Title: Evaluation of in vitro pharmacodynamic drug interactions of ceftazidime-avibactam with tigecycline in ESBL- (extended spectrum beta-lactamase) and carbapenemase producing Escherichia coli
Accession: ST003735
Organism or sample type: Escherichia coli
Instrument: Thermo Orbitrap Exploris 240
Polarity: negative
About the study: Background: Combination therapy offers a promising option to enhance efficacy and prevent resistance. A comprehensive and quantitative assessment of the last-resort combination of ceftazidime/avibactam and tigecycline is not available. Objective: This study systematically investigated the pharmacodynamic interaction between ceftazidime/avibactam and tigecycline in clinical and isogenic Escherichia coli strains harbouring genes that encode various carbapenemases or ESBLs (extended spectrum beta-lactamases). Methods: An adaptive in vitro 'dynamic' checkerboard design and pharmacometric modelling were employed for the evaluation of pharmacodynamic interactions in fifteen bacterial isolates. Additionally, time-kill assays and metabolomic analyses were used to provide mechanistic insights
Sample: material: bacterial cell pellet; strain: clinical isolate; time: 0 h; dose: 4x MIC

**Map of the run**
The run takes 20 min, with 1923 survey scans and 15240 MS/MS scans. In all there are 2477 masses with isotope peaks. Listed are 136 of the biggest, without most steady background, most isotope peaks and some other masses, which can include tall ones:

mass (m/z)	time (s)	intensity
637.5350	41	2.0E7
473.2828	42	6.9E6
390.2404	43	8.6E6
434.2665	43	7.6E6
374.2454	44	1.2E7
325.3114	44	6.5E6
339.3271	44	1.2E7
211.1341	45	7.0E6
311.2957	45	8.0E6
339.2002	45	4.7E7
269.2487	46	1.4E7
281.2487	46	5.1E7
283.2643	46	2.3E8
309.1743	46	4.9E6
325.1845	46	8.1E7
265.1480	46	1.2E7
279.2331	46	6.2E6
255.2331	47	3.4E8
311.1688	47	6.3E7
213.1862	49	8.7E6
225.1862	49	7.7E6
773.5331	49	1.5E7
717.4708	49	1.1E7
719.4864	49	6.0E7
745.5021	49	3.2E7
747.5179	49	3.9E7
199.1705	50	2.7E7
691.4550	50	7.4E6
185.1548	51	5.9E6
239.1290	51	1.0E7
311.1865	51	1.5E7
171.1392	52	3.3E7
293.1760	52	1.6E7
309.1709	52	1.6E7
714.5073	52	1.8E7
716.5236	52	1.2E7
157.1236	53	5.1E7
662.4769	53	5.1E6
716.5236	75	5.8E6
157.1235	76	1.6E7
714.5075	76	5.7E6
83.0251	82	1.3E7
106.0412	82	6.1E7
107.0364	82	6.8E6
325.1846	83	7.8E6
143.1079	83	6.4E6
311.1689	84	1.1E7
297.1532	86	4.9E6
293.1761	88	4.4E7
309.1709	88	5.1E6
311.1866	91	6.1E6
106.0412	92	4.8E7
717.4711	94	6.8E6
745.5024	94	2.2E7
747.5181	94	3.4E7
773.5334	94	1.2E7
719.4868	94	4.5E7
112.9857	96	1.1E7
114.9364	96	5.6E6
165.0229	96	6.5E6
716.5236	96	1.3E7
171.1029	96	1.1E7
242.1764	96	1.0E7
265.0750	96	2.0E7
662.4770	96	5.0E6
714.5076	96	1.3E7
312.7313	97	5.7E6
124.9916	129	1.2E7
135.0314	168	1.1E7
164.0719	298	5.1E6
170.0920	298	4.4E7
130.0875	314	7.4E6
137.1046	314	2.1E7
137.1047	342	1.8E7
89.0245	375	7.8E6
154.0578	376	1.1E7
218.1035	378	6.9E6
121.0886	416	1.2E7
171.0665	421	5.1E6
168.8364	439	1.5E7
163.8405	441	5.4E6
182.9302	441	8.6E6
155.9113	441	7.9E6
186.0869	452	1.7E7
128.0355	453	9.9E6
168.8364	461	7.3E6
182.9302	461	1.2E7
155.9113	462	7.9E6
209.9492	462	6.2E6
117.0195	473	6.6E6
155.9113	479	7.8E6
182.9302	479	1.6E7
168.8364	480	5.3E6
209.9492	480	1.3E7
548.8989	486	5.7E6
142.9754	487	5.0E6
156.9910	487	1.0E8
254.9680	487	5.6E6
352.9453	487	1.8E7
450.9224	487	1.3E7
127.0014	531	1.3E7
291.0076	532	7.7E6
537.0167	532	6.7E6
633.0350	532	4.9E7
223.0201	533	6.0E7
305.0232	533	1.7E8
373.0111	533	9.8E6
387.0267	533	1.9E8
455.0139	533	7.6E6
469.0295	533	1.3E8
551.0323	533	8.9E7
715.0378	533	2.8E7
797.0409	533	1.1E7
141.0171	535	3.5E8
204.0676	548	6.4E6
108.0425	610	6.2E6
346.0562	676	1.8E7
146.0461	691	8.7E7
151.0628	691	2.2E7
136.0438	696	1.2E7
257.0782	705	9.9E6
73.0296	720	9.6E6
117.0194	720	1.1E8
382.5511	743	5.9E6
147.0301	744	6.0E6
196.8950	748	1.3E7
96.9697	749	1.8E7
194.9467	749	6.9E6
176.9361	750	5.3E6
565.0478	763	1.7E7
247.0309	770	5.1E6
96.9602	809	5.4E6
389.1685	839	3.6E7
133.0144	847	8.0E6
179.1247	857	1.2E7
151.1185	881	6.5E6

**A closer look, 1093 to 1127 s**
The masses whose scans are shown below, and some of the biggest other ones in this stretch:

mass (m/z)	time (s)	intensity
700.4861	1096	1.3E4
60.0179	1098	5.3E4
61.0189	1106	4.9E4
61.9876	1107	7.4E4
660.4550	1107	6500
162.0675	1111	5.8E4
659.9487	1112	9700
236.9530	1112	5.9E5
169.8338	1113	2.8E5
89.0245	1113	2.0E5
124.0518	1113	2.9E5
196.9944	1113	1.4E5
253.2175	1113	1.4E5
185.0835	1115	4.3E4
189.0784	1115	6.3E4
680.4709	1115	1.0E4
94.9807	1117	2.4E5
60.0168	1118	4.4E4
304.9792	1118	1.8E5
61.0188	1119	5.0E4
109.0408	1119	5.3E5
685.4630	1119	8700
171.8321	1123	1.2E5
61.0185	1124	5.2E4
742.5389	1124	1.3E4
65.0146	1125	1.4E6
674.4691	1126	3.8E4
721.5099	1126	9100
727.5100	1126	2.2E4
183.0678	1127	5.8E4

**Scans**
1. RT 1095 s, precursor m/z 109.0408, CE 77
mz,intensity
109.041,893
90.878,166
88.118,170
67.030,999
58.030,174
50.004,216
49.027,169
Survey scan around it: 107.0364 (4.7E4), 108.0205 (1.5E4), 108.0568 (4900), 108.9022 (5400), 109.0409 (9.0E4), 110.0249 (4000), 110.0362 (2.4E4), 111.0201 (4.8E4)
Precursor loses C2H2O to 67.030. Likely formula C5H6N2O ([M-H]-, ion C5H5N2O-). A better scan would help confirm this. Confidence 0.91.
Possible structures for C5H6N2O [M-H]- (probability):
0.29 1-Acetylimidazole, CC(=O)n1ccnc1
0.10 1-(1H-imidazol-5-yl)ethanone, CC(=O)c1cnc[nH]1
0.06 1-(1H-imidazol-2-yl)ethanone, CC(=O)c1ncc[nH]1
0.04 1-(1H-pyrazol-5-yl)ethanone, CC(=O)c1ccn[nH]1
0.51 other

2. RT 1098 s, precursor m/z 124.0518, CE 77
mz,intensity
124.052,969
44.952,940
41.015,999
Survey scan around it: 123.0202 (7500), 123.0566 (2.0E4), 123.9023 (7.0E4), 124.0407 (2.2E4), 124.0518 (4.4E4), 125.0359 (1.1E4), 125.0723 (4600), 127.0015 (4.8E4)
Likely formula C5H7N3O ([M-H]-, ion C5H6N3O-). A better scan would help confirm this. Confidence 0.90. The spectrum may be mixed.

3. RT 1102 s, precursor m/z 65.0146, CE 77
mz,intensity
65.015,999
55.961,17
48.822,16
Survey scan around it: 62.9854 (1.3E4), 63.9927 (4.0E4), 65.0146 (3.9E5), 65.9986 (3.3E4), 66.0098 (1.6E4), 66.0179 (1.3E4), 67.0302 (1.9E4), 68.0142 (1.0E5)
Composition C3HN2-; not identified further. A better scan would help confirm this.

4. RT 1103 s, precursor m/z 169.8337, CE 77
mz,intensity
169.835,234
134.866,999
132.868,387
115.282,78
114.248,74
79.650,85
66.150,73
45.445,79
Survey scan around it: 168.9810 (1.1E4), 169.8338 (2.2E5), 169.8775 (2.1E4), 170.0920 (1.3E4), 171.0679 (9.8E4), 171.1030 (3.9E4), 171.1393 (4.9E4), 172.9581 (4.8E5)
Reads as inorganic or metal-containing ion. A better scan would help confirm this. Confidence 0.78.

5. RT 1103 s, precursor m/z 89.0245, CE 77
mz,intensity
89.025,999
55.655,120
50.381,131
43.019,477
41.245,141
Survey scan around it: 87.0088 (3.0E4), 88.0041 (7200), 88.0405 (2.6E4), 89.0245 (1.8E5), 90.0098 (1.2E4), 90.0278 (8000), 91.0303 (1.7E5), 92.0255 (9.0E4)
Precursor loses CH2O2 to 43.019. Composition C3H5O3-; not identified further. A better scan would help confirm this. Confidence 0.98.

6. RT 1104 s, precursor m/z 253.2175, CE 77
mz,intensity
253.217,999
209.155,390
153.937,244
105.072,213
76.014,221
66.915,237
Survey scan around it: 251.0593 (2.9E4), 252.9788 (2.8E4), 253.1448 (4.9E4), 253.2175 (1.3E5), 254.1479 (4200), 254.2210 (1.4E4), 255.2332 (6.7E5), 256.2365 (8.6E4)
A weak lead: FA 16:1, C16H30O2, [M-H]-.

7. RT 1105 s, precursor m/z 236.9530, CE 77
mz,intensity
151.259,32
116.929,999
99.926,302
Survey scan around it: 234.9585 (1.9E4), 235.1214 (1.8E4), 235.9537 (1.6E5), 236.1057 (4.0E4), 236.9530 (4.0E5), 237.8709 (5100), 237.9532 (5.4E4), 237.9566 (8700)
Reads as inorganic or metal-containing ion. A better scan would help confirm this. Confidence 0.78.

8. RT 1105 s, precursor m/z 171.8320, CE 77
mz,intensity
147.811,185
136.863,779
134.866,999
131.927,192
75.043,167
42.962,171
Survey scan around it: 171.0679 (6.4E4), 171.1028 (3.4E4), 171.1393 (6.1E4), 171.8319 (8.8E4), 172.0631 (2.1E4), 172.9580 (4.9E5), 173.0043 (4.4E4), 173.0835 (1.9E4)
Reads as inorganic or metal-containing ion. A better scan would help confirm this. Confidence 0.78.

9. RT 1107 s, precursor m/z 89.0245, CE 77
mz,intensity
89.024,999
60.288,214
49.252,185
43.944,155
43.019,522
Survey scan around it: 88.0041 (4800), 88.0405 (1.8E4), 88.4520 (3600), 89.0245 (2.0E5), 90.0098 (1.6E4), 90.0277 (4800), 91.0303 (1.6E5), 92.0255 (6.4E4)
Precursor loses CH2O2 to 43.019. Composition C3H5O3-; not identified further. A better scan would help confirm this.

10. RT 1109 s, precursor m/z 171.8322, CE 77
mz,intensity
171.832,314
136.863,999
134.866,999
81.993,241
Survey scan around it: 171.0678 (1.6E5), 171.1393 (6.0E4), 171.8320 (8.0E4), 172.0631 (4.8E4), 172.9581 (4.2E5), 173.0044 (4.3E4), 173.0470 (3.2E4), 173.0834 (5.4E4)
Reads as inorganic or metal-containing ion. A better scan would help confirm this. Confidence 0.78. The spectrum may be mixed.

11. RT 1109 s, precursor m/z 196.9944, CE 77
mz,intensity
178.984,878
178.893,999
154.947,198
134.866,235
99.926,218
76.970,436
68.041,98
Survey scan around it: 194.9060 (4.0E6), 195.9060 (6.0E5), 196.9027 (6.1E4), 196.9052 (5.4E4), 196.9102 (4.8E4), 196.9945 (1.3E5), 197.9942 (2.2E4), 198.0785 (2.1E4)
Reads as inorganic or metal-containing ion. Confidence 0.80. The spectrum may be mixed.

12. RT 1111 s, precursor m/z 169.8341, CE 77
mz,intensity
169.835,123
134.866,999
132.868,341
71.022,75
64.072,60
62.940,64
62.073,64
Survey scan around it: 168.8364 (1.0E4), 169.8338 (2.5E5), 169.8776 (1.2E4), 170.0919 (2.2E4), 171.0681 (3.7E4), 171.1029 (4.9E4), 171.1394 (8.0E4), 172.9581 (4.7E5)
Reads as inorganic or metal-containing ion. Confidence 0.80.

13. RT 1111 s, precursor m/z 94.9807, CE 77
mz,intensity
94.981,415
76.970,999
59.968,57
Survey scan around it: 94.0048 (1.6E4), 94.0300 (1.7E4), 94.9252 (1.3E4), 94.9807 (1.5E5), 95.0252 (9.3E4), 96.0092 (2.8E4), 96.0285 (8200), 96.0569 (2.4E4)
Precursor loses H2O to 76.970. Composition CH3O3S-; not identified further. A better scan would help confirm this. Confidence 0.90.
Possible structures for CH4O3S [M-H]- (probability):
0.23 Methanesulfonic acid, CS(=O)(=O)O
0.03 C=S(=O)(O)O
0.74 other

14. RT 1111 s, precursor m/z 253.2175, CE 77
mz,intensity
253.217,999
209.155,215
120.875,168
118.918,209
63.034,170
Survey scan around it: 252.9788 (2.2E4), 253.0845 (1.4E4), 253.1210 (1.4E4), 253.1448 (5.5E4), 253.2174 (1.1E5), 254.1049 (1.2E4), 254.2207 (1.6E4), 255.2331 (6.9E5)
Likely formula C16H30O2 ([M-H]-, ion C16H29O2-).

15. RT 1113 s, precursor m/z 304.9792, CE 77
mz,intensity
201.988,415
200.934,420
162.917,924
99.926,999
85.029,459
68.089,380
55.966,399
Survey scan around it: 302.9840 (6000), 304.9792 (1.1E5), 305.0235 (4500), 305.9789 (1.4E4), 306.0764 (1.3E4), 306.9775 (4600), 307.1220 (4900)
Reads as inorganic or metal-containing ion. A better scan would help confirm this. Confidence 0.78.

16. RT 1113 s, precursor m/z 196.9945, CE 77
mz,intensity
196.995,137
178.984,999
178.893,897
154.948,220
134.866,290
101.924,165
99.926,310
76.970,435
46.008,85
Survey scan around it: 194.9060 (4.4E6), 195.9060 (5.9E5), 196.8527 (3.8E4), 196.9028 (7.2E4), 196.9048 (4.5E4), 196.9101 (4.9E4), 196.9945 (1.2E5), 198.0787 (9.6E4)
Reads as inorganic or metal-containing ion. Confidence 0.80. The spectrum may be mixed.

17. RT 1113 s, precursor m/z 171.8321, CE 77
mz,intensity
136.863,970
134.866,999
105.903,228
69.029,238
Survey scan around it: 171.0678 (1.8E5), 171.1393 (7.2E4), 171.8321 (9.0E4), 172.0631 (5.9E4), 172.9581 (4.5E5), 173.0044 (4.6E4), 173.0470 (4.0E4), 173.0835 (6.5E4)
Reads as inorganic or metal-containing ion. Confidence 0.65. The spectrum may be mixed.

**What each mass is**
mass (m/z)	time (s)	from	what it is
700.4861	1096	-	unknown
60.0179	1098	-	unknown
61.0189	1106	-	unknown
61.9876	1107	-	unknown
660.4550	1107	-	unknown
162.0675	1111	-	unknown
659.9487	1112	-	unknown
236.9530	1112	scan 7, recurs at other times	probably an inorganic or metal-containing ion (perhaps background, or a peak's tail)
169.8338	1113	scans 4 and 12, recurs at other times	probably an inorganic or metal-containing ion (perhaps background, or a peak's tail)
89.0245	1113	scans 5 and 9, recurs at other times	probably C3H5O3- (perhaps background, or a peak's tail)
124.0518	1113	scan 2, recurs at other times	probably C5H7N3O [M-H]- (the spectrum may be mixed) (perhaps background, or a peak's tail)
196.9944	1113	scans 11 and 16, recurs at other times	probably an inorganic or metal-containing ion (perhaps background, or a peak's tail)
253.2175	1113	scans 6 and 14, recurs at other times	tentatively FA 16:1, C16H30O2 [M-H]- (perhaps background, or a peak's tail)
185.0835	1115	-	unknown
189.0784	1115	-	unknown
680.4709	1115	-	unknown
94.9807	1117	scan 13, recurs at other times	probably CH3O3S- (perhaps background, or a peak's tail)
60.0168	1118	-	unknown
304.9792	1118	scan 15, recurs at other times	probably an inorganic or metal-containing ion (perhaps background, or a peak's tail)
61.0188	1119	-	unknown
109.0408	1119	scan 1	probably C5H6N2O [M-H]-
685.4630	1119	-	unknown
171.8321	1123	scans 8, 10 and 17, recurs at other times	probably an inorganic or metal-containing ion (perhaps background, or a peak's tail)
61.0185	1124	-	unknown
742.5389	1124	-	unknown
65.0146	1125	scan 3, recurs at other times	probably C3HN2- (perhaps background, or a peak's tail)
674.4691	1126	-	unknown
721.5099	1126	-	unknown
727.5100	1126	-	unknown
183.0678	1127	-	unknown